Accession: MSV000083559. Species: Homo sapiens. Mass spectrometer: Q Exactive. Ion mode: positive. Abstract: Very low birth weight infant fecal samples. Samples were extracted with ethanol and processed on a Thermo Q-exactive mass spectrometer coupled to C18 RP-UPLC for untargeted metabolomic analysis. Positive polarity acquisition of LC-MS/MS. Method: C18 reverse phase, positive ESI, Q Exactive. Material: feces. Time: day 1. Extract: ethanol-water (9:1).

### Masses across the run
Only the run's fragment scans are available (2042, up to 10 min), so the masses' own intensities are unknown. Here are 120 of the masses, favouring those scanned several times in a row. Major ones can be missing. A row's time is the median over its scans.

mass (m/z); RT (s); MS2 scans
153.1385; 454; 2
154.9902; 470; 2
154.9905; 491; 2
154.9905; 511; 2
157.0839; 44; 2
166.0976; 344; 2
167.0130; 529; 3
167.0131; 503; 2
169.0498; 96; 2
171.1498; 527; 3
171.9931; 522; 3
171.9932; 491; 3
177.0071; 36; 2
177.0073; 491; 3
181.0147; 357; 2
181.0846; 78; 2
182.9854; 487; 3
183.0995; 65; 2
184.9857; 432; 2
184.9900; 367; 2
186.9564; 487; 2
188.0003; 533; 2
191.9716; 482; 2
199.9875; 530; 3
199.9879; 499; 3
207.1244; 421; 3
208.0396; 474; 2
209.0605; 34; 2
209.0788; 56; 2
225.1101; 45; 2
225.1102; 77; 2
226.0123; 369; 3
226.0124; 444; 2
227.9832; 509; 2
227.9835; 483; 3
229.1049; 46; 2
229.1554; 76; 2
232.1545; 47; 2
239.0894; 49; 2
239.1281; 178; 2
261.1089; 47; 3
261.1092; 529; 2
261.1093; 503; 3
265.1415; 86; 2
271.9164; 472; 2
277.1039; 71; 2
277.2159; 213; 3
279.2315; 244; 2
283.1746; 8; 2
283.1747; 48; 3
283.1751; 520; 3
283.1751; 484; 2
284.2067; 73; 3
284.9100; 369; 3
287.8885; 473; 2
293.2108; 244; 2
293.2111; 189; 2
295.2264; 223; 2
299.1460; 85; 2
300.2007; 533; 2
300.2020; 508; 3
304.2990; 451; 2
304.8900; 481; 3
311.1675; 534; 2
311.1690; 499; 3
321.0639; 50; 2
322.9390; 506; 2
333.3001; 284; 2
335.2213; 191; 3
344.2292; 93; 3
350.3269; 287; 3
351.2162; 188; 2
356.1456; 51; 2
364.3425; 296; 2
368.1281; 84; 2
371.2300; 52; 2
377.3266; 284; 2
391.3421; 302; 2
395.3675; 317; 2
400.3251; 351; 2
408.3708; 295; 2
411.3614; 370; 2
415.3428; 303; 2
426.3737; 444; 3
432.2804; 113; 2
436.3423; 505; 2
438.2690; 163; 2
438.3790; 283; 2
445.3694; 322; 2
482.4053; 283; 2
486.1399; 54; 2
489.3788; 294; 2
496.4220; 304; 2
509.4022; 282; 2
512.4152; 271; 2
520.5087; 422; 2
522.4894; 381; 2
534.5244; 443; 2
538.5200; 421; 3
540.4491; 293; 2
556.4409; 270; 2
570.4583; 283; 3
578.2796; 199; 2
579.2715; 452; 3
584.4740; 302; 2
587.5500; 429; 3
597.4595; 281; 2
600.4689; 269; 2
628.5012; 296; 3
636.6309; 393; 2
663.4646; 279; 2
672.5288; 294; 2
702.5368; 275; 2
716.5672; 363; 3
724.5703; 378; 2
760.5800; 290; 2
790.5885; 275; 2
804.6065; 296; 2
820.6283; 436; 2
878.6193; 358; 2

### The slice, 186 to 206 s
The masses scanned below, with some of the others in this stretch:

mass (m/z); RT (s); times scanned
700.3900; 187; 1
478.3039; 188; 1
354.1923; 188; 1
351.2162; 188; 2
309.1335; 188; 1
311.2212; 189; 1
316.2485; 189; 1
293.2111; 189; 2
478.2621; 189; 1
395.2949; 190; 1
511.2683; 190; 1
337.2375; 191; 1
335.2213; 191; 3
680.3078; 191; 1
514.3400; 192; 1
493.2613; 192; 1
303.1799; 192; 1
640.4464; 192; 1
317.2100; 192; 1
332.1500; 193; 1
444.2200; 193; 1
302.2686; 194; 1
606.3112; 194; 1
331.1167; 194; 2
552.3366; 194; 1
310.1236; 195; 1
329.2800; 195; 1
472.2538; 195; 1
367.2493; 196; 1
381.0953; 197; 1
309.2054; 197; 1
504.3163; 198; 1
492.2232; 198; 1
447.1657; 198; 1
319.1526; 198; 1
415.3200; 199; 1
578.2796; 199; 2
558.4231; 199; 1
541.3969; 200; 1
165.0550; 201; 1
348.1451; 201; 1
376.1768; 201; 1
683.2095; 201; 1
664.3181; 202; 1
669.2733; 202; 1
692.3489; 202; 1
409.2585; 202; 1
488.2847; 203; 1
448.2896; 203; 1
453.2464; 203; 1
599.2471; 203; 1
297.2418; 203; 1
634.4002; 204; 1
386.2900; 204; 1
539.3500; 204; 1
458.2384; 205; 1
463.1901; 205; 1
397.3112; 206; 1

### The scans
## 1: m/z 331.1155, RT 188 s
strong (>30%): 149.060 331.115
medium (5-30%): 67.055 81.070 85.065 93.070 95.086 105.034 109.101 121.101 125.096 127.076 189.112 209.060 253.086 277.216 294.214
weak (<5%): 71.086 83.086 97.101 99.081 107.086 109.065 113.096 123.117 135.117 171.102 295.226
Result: Ion formula probably C18H19O6+. A better scan would help confirm this.
Peaks:
- 67.055 = C5H7+
- 71.086 = C5H11+
- 81.070 = C6H9+
- 83.086 = C6H11+
- 85.065 = C5H9O+
- 93.070 = C7H9+
- 95.086 = C7H11+
- 97.101 = C7H13+
- 99.081 = C6H11O+
- 105.034 = C7H5O+
- 107.086 = C8H11+
- 109.065 = C7H9O+
- 109.101 = C8H13+
- 113.096 = C7H13O+
- 121.101 = C9H13+
- 125.096 = C8H13O+
- 127.076 = C7H11O2+
- 149.060 = C9H9O2+
- 209.060 = C14H9O2+
- 253.086 = C16H13O3+ loss of C2H6O3
- 331.115 = C18H19O6+ (precursor)

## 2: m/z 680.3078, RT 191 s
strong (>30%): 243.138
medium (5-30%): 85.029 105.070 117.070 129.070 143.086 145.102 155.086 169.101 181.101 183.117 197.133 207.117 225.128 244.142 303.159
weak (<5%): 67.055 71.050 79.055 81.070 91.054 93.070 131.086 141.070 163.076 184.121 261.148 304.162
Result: Small ions: 169.101 C13H13+, 155.086 C12H11+, 145.102 C11H13+, 143.086 C11H11+, 129.070 C10H9+, 117.070 C9H9+, 105.070 C8H9+, 85.029 C4H5O2+. Ranked ion formulas (unconfirmed): C37H46NO11+ 0.21. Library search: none.

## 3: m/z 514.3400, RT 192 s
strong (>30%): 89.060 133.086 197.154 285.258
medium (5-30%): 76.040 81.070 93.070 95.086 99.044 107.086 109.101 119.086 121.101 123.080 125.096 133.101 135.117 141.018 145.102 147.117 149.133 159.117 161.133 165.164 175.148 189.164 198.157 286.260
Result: [M+NH4]+ of C27H44O8; a weak lead is Pregnanediol glucuronide, CC(O)C1CCC2C3CCC4CC(OC5OC(C(=O)O)C(O)C(O)C5O)CCC4(C)C3CCC12C or something close to it. Class: Steroids and steroid derivatives. A better scan would help confirm this.
Peaks:
- 81.070 = C6H9+
- 93.070 = C7H9+
- 95.086 = C7H11+
- 99.044 = C5H7O2+
- 107.086 = C8H11+
- 109.101 = C8H13+
- 119.086 = C9H11+
- 121.101 = C9H13+
- 123.080 = C8H11O+
- 125.096 = C8H13O+
- 133.101 = C10H13+
- 135.117 = C10H15+
- 141.018 = C6H5O4+
- 145.102 = C11H13+
- 147.117 = C11H15+
- 149.133 = C11H17+
- 159.117 = C12H15+
- 161.133 = C12H17+
- 165.164 = C12H21+
- 175.148 = C13H19+
- 189.164 = C14H21+
- 197.154 = C12H21O2+
- 285.258 = C21H33+

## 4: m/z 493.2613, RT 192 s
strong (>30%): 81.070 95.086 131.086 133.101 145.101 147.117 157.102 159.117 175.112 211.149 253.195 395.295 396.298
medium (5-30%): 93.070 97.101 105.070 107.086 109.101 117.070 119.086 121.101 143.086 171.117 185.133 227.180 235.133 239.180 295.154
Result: Ion formula probably C27H41O6S+. Another ion of the same compound would help confirm this.
Peaks:
- 81.070 = C6H9+
- 93.070 = C7H9+
- 95.086 = C7H11+
- 97.101 = C7H13+
- 105.070 = C8H9+
- 107.086 = C8H11+
- 109.101 = C8H13+
- 117.070 = C9H9+
- 119.086 = C9H11+
- 121.101 = C9H13+
- 131.086 = C10H11+
- 133.101 = C10H13+
- 143.086 = C11H11+
- 145.101 = C11H13+
- 147.117 = C11H15+
- 157.102 = C12H13+
- 159.117 = C12H15+
- 171.117 = C13H15+
- 175.112 = C12H15O+
- 185.133 = C14H17+
- 211.149 = C16H19+
- 227.180 = C17H23+
- 235.133 = C14H19O3+
- 239.180 = C18H23+
- 253.195 = C19H25+
- 295.154 = C16H23O5+
- 395.295 = C27H39O2+ loss of H2O4S

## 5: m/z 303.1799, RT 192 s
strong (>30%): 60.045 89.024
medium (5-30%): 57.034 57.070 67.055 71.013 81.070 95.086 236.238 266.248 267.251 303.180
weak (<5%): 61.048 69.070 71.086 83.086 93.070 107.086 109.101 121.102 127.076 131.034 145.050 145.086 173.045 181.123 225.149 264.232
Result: Ion formula probably C15H27O6+. Some main peaks are unassigned, so the spectrum may be mixed.

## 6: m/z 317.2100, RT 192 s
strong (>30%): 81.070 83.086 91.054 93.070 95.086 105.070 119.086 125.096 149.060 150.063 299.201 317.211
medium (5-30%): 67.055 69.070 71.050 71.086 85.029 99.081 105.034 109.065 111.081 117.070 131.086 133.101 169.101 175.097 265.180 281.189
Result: Ion formula probably C20H29O3+.
Peaks:
- 67.055 = C5H7+
- 69.070 = C5H9+
- 71.050 = C4H7O+
- 71.086 = C5H11+
- 81.070 = C6H9+
- 83.086 = C6H11+
- 85.029 = C4H5O2+
- 91.054 = C7H7+
- 93.070 = C7H9+
- 95.086 = C7H11+
- 99.081 = C6H11O+
- 105.034 = C7H5O+
- 105.070 = C8H9+
- 109.065 = C7H9O+
- 111.081 = C7H11O+
- 117.070 = C9H9+
- 119.086 = C9H11+
- 125.096 = C8H13O+
- 131.086 = C10H11+
- 133.101 = C10H13+
- 149.060 = C9H9O2+
- 169.101 = C13H13+
- 265.180 = C16H25O3+ loss of C4H4
- 281.189 = C20H25O+ loss of 2 H2O
- 299.201 = C20H27O2+ loss of H2O
- 317.211 = C20H29O3+ (precursor)

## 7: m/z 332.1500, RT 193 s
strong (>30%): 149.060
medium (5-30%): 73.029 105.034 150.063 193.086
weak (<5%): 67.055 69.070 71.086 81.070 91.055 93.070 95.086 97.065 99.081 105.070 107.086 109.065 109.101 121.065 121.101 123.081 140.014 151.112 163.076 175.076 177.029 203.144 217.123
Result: Tentatively Diethylene glycol dibenzoate, O=C(OCCOCCOC(=O)c1ccccc1)c1ccccc1 (C18H18O5, [M+NH4]+). Class: Benzene and substituted derivatives.
Peaks:
- 73.029 = C3H5O2+
- 105.034 = C7H5O+
- 149.060 = C9H9O2+
- 163.076 = C10H11O2+
- 175.076 = C11H11O2+
- 193.086 = C11H13O3+
Possible structures for C18H18O5 [M+NH4]+ (probability):
- Diethylene glycol dibenzoate, O=C(OCCOCCOC(=O)c1ccccc1)c1ccccc1 65%
- not listed 35%

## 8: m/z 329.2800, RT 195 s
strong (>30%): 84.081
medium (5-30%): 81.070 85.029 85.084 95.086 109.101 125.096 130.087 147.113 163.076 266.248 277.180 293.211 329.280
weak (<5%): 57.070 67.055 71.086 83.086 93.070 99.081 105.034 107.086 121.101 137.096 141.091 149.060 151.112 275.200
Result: Ion C18H37N2O3+, likely [M+H]+ of C18H36N2O3; structure open. Class: Carboxylic acids and derivatives.
Peaks:
- 57.070 = C4H9+
- 81.070 = C6H9+
- 84.081 = C5H10N+
- 85.029 = C4H5O2+
- 95.086 = C7H11+
- 105.034 = C7H5O+
- 107.086 = C8H11+
- 109.101 = C8H13+
- 125.096 = C8H13O+
- 130.087 = C6H12NO2+
- 137.096 = C9H13O+
- 147.113 = C6H15N2O2+
- 149.060 = C9H9O2+
- 163.076 = C10H11O2+
- 266.248 = C17H32NO+ loss of CH5NO2
- 329.280 = C18H37N2O3+ (precursor)
Possible structures for C18H36N2O3 [M+H]+ (probability):
- Lauroyl Lysine, CCCCCCCCCCCC(=O)NCCCCC(N)C(=O)O 19%
- Lys-C12:0, CCCCCCCCCCCC(=O)NC(CCCCN)C(=O)O 8%
- not listed 73%

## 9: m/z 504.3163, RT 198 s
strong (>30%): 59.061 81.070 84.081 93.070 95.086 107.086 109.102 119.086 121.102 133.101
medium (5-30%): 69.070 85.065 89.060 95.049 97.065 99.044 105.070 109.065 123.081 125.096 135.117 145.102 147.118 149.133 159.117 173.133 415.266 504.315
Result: Small ions: 173.133 C13H17+, 159.117 C12H15+, 149.133 C11H17+, 147.118 C11H15+, 145.102 C11H13+, 135.117 C10H15+, 133.101 C10H13+, 121.102 C9H13+, 119.086 C9H11+, 109.102 C8H13+, 107.086 C8H11+, 105.070 C8H9+, 95.086 C7H11+, 93.070 C7H9+, 89.060 C4H9O2+, 84.081 C5H10N+, 81.070 C6H9+, 69.070 C5H9+, 59.061 C2H7N2+. Possible markers: 89.060 (polyethylene glycol unit), 84.081 (lysine or pipecolate immonium). No formula scored well. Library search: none.

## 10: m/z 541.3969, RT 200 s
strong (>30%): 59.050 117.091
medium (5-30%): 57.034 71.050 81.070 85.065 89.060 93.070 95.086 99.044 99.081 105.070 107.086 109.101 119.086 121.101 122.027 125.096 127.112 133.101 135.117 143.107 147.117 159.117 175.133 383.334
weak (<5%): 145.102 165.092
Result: [M+H]+ of C27H56O10, probably PPG (9), CC(O)COC(C)COC(C)COC(C)COC(C)COC(C)COC(C)COC(C)COC(C)CO. Class: Organooxygen compounds.
Peaks:
- 57.034 = C3H5O+
- 59.050 = C3H7O+
- 71.050 = C4H7O+
- 81.070 = C6H9+
- 85.065 = C5H9O+
- 89.060 = C4H9O2+ (*COC(C)CO)
- 93.070 = C7H9+
- 95.086 = C7H11+
- 99.044 = C5H7O2+
- 99.081 = C6H11O+
- 105.070 = C8H9+
- 107.086 = C8H11+
- 109.101 = C8H13+
- 117.091 = C6H13O2+
- 119.086 = C9H11+
- 121.101 = C9H13+
- 125.096 = C8H13O+
- 127.112 = C8H15O+
- 133.101 = C10H13+
- 135.117 = C10H15+
- 143.107 = C8H15O2+
- 145.102 = C11H13+
- 147.117 = C11H15+
- 159.117 = C12H15+
- 165.092 = C10H13O2+
- 175.133 = C9H19O3+
Possible structures for C27H56O10 [M+H]+ (probability):
- PPG (9), CC(O)COC(C)COC(C)COC(C)COC(C)COC(C)COC(C)COC(C)COC(C)CO 85%
- not listed 15%

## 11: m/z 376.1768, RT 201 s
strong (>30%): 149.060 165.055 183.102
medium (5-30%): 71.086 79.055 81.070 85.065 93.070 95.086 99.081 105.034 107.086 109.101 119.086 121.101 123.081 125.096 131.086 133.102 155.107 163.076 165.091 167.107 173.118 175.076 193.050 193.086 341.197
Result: Ion formula probably C20H26NO6+. A better scan would help confirm this.
Peaks:
- 71.086 = C5H11+
- 79.055 = C6H7+
- 81.070 = C6H9+
- 85.065 = C5H9O+
- 93.070 = C7H9+
- 95.086 = C7H11+
- 99.081 = C6H11O+
- 105.034 = C7H5O+
- 107.086 = C8H11+
- 109.101 = C8H13+
- 119.086 = C9H11+
- 121.101 = C9H13+
- 123.081 = C8H11O+
- 125.096 = C8H13O+
- 131.086 = C10H11+
- 133.102 = C10H13+
- 149.060 = C9H9O2+
- 155.107 = C9H15O2+
- 163.076 = C10H11O2+
- 165.055 = C9H9O3+
- 165.091 = C10H13O2+
- 167.107 = C10H15O2+
- 173.118 = C9H17O3+
- 175.076 = C11H11O2+
- 183.102 = C10H15O3+
- 193.050 = C10H9O4+
- 193.086 = C11H13O3+

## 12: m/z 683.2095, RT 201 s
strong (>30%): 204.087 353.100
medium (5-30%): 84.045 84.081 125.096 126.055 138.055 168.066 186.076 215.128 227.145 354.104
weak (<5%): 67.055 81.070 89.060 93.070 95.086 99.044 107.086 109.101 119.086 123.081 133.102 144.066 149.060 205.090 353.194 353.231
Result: Ion formula probably C36H36NaO12+. A better scan would help confirm this.

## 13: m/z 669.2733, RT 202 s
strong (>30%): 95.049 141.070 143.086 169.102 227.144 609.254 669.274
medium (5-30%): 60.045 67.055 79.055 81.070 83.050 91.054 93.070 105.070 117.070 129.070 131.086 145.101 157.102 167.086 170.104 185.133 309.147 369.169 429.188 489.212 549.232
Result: Ion C30H46NaO15+, likely [M+Na]+ of C30H46O15; structure open. Another ion of the same compound would help confirm this.
Peaks:
- 67.055 = C5H7+
- 79.055 = C6H7+
- 81.070 = C6H9+
- 83.050 = C5H7O+
- 91.054 = C7H7+
- 93.070 = C7H9+
- 95.049 = C6H7O+
- 105.070 = C8H9+
- 117.070 = C9H9+
- 129.070 = C10H9+
- 131.086 = C10H11+
- 141.070 = C11H9+
- 143.086 = C11H11+
- 145.101 = C11H13+
- 157.102 = C12H13+
- 167.086 = C13H11+
- 169.102 = C13H13+
- 185.133 = C14H17+
- 227.144 = C16H19O+
- 369.169 = C20H26NaO5+
- 429.188 = C22H30NaO7+
- 489.212 = C24H34NaO9+
- 609.254 = C28H42NaO13+ loss of C2H4O2
- 669.274 = C30H46NaO15+ (precursor)

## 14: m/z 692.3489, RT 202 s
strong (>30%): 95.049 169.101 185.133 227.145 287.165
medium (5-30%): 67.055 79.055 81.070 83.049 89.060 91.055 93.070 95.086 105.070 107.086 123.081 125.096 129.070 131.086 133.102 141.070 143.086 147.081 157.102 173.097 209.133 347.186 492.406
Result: Small ions: 169.101 C13H13+, 157.102 C12H13+, 143.086 C11H11+, 141.070 C11H9+, 133.102 C10H13+, 131.086 C10H11+, 129.070 C10H9+, 107.086 C8H11+, 105.070 C8H9+, 95.086 C7H11+, 93.070 C7H9+, 91.055 C7H7+, 89.060 C4H9O2+, 81.070 C6H9+, 79.055 C6H7+, 67.055 C5H7+. Possible markers: 91.055 (benzyl or tropylium), 89.060 (polyethylene glycol unit). No formula scored well. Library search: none.

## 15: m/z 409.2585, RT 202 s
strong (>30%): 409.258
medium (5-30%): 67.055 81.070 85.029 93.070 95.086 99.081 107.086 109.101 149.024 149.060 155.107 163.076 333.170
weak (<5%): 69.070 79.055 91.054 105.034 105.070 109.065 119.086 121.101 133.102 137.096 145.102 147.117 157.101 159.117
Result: Ion C21H38NaO6+, likely [M+Na]+ of C21H38O6; structure open. Another ion of the same compound would help confirm this.
Peaks:
- 67.055 = C5H7+
- 69.070 = C5H9+
- 79.055 = C6H7+
- 81.070 = C6H9+
- 85.029 = C4H5O2+
- 91.054 = C7H7+
- 93.070 = C7H9+
- 95.086 = C7H11+
- 99.081 = C6H11O+
- 105.034 = C7H5O+
- 105.070 = C8H9+
- 107.086 = C8H11+
- 109.065 = C7H9O+
- 109.101 = C8H13+
- 119.086 = C9H11+
- 121.101 = C9H13+
- 133.102 = C10H13+
- 137.096 = C9H13O+
- 145.102 = C11H13+
- 147.117 = C11H15+
- 149.024 = C8H5O3+
- 149.060 = C9H9O2+
- 155.107 = C9H15O2+
- 157.101 = C12H13+
- 159.117 = C12H15+
- 163.076 = C10H11O2+
- 409.258 = C21H38NaO6+ (precursor)

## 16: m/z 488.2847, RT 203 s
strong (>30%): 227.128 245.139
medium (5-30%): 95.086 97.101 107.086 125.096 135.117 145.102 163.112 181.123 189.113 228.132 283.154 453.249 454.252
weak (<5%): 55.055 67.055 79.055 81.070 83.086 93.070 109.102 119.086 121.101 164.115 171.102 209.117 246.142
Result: Ion formula probably C24H42NO9+. Another ion of the same compound would help confirm this.
Peaks:
- 81.070 = C6H9+
- 93.070 = C7H9+
- 95.086 = C7H11+
- 97.101 = C7H13+
- 107.086 = C8H11+
- 121.101 = C9H13+
- 125.096 = C8H13O+
- 135.117 = C10H15+
- 145.102 = C11H13+
- 163.112 = C11H15O+
- 181.123 = C11H17O2+
- 189.113 = C9H17O4+
- 227.128 = C12H19O4+
- 245.139 = C12H21O5+
- 283.154 = C15H23O5+
- 453.249 = C24H37O8+ loss of H2O + NH3

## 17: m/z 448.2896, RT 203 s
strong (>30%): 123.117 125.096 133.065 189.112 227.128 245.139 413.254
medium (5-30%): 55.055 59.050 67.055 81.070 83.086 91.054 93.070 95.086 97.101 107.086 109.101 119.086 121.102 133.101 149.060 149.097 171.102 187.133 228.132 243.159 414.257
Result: Ion formula probably C22H42NO8+.
Peaks:
- 55.055 = C4H7+
- 59.050 = C3H7O+
- 67.055 = C5H7+
- 81.070 = C6H9+
- 83.086 = C6H11+
- 91.054 = C7H7+
- 93.070 = C7H9+
- 95.086 = C7H11+
- 97.101 = C7H13+
- 107.086 = C8H11+
- 109.101 = C8H13+
- 119.086 = C9H11+
- 121.102 = C9H13+
- 123.117 = C9H15+
- 125.096 = C8H13O+
- 133.065 = C9H9O+
- 133.101 = C10H13+
- 149.060 = C9H9O2+
- 149.097 = C10H13O+
- 171.102 = C9H15O3+
- 187.133 = C10H19O3+
- 189.112 = C9H17O4+
- 227.128 = C12H19O4+
- 243.159 = C13H23O4+
- 245.139 = C12H21O5+
- 413.254 = C22H37O7+ loss of H2O + NH3

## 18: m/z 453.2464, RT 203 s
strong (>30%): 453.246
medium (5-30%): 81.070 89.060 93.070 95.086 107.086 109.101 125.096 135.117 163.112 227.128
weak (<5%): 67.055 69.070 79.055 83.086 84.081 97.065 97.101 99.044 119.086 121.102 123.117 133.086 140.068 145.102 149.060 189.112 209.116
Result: The ion at 227.128 would be the monomer if this is a proton-bound dimer. Small ions: 145.102 C11H13+, 135.117 C10H15+, 123.117 C9H15+, 121.102 C9H13+, 119.086 C9H11+, 109.101 C8H13+, 107.086 C8H11+, 97.101 C7H13+, 95.086 C7H11+, 93.070 C7H9+, 89.060 C4H9O2+, 84.081 C5H10N+, 83.086 C6H11+, 81.070 C6H9+, 79.055 C6H7+, 69.070 C5H9+, 67.055 C5H7+. Possible markers: 89.060 (polyethylene glycol unit), 84.081 (lysine or pipecolate immonium). No formula scored well. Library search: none.

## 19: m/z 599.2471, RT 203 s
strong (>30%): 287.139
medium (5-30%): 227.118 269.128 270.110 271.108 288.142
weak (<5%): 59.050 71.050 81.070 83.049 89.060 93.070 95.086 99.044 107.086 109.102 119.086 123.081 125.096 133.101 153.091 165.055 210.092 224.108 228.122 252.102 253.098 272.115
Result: Ion formula probably C33H35N4O7+.
Peaks:
- 95.086 = C7H11+
- 210.092 = C14H12NO+
- 227.118 = C14H15N2O+
- 269.128 = C16H17N2O2+
- 270.110 = C11H16N3O5+
- 271.108 = C15H15N2O3+
- 287.139 = C16H19N2O3+

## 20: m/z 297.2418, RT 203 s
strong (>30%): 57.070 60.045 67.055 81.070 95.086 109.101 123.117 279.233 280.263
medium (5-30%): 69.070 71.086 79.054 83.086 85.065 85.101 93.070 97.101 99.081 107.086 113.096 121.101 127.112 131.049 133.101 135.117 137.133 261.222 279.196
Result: The ion is C18H33O3+.
Peaks:
- 57.070 = C4H9+
- 67.055 = C5H7+
- 69.070 = C5H9+
- 71.086 = C5H11+
- 79.054 = C6H7+
- 81.070 = C6H9+
- 83.086 = C6H11+
- 85.065 = C5H9O+
- 85.101 = C6H13+
- 93.070 = C7H9+
- 95.086 = C7H11+
- 97.101 = C7H13+
- 99.081 = C6H11O+
- 107.086 = C8H11+
- 109.101 = C8H13+
- 113.096 = C7H13O+
- 121.101 = C9H13+
- 123.117 = C9H15+
- 127.112 = C8H15O+
- 133.101 = C10H13+
- 135.117 = C10H15+
- 137.133 = C10H17+
- 261.222 = C18H29O+ loss of 2 H2O
- 279.233 = C18H31O2+ loss of H2O

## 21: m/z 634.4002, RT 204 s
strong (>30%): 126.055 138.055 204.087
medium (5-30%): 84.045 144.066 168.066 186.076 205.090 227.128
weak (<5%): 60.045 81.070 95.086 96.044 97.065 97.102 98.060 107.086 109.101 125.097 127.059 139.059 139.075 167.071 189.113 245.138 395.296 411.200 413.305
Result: Ion formula probably C28H60NO14+. Another ion of the same compound would help confirm this.
Peaks:
- 84.045 = C4H6NO+
- 126.055 = C6H8NO2+
- 138.055 = C7H8NO2+
- 144.066 = C6H10NO3+
- 168.066 = C8H10NO3+
- 186.076 = C8H12NO4+
- 204.087 = C8H14NO5+
- 227.128 = C12H19O4+

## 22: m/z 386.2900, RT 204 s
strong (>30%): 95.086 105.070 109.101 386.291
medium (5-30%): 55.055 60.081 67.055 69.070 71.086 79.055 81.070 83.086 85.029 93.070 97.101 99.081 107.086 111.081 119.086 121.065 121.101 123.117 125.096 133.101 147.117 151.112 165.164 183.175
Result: A weak lead: CAR 14:1;O, C21H39NO5, [M+H]+.
Peaks:
- 55.055 = C4H7+
- 60.081 = C3H10N+
- 67.055 = C5H7+
- 69.070 = C5H9+
- 71.086 = C5H11+
- 79.055 = C6H7+
- 81.070 = C6H9+
- 83.086 = C6H11+
- 85.029 = C4H5O2+
- 93.070 = C7H9+
- 95.086 = C7H11+
- 97.101 = C7H13+
- 99.081 = C6H11O+
- 105.070 = C8H9+
- 107.086 = C8H11+
- 109.101 = C8H13+
- 111.081 = C7H11O+
- 119.086 = C9H11+
- 121.065 = C8H9O+
- 121.101 = C9H13+
- 123.117 = C9H15+
- 125.096 = C8H13O+
- 133.101 = C10H13+
- 147.117 = C11H15+
- 151.112 = C10H15O+
- 165.164 = C12H21+
- 183.175 = C12H23O+
- 386.291 = C21H40NO5+ (precursor)

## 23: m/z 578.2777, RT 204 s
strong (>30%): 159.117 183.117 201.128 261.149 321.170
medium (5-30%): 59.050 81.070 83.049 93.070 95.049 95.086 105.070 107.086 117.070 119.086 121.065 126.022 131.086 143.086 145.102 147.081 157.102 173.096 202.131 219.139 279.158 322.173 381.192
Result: Ion formula probably C26H44NO13+.
Peaks:
- 59.050 = C3H7O+
- 81.070 = C6H9+
- 83.049 = C5H7O+
- 93.070 = C7H9+
- 95.049 = C6H7O+
- 95.086 = C7H11+
- 105.070 = C8H9+
- 107.086 = C8H11+
- 117.070 = C9H9+
- 119.086 = C9H11+
- 121.065 = C8H9O+
- 131.086 = C10H11+
- 143.086 = C11H11+
- 145.102 = C11H13+
- 147.081 = C10H11O+
- 157.102 = C12H13+
- 159.117 = C12H15+
- 173.096 = C12H13O+
- 183.117 = C14H15+
- 201.128 = C14H17O+
- 219.139 = C14H19O2+
- 261.149 = C16H21O3+
- 279.158 = C16H23O4+
- 321.170 = C18H25O5+
- 381.192 = C20H29O7+

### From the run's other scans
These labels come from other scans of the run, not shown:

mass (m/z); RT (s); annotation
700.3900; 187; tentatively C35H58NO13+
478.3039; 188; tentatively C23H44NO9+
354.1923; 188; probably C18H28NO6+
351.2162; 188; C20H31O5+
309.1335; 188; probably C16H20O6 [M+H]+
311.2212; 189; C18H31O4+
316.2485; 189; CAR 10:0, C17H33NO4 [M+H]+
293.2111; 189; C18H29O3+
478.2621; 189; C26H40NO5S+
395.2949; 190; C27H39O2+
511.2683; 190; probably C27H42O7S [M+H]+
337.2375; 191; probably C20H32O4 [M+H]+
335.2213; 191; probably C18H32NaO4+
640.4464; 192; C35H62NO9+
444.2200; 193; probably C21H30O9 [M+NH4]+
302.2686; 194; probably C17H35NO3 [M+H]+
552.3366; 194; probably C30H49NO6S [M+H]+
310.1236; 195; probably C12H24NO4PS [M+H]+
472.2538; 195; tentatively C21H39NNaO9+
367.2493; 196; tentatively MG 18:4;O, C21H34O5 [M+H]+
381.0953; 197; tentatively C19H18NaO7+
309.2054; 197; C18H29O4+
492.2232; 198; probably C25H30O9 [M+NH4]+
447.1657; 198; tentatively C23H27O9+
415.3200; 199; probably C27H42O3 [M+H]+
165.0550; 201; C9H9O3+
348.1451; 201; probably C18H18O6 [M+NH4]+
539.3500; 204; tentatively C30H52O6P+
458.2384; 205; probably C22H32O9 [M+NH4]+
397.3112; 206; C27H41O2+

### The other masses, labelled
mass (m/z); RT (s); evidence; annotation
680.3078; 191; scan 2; unknown
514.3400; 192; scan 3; tentatively Pregnanediol glucuronide or an isomer, C27H44O8 [M+NH4]+
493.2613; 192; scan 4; tentatively C27H41O6S+
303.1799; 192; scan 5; tentatively C15H27O6+ (the spectrum may be mixed)
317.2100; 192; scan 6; tentatively C20H29O3+
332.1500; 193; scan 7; tentatively Diethylene glycol dibenzoate, C18H18O5 [M+NH4]+, usually a lab contaminant
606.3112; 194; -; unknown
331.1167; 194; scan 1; tentatively C18H19O6+
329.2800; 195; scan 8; probably C18H36N2O3 [M+H]+
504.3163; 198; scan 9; unknown
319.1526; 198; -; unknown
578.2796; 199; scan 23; tentatively C26H44NO13+
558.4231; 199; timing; probably [M+NH4]+ of the molecule that gives 541.3969 (likely PPG (9)), usually a lab contaminant
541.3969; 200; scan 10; likely PPG (9), C27H56O10 [M+H]+, usually a lab contaminant
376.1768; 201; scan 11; tentatively C20H26NO6+
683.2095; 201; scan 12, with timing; probably [2M+Na]+ of the molecule that gives 348.1451 (C18H18O6)
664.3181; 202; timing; probably [M+NH4]+ of the molecule that gives 669.2733 (C30H46O15)
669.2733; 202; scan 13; probably C30H46O15 [M+Na]+
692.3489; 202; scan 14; unknown
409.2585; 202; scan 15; probably C21H38O6 [M+Na]+
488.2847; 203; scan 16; tentatively C24H42NO9+
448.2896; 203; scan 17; tentatively C22H42NO8+
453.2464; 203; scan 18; unknown
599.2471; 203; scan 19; tentatively C33H35N4O7+
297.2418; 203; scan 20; C18H33O3+
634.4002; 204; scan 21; tentatively C28H60NO14+
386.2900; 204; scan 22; tentatively CAR 14:1;O, C21H39NO5 [M+H]+
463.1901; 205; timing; probably [M+Na]+ of the molecule that gives 458.2384 (C22H32O9)

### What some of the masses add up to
- At 200 s, 2 masses probably come from one molecule, likely PPG (9) (C27H56O10), usually a lab contaminant: 541.3969 [M+H]+ and 558.4231 [M+NH4]+.
- At 201 s, 2 masses probably come from one molecule, C18H18O6: 348.1451 [M+NH4]+ and 683.2095 [2M+Na]+.
- At 202 s, 2 masses probably come from one molecule, C30H46O15: 669.2733 [M+Na]+ and 664.3181 [M+NH4]+.
- At 205 s, 2 masses probably come from one molecule, C22H32O9: 458.2384 [M+NH4]+ and 463.1901 [M+Na]+.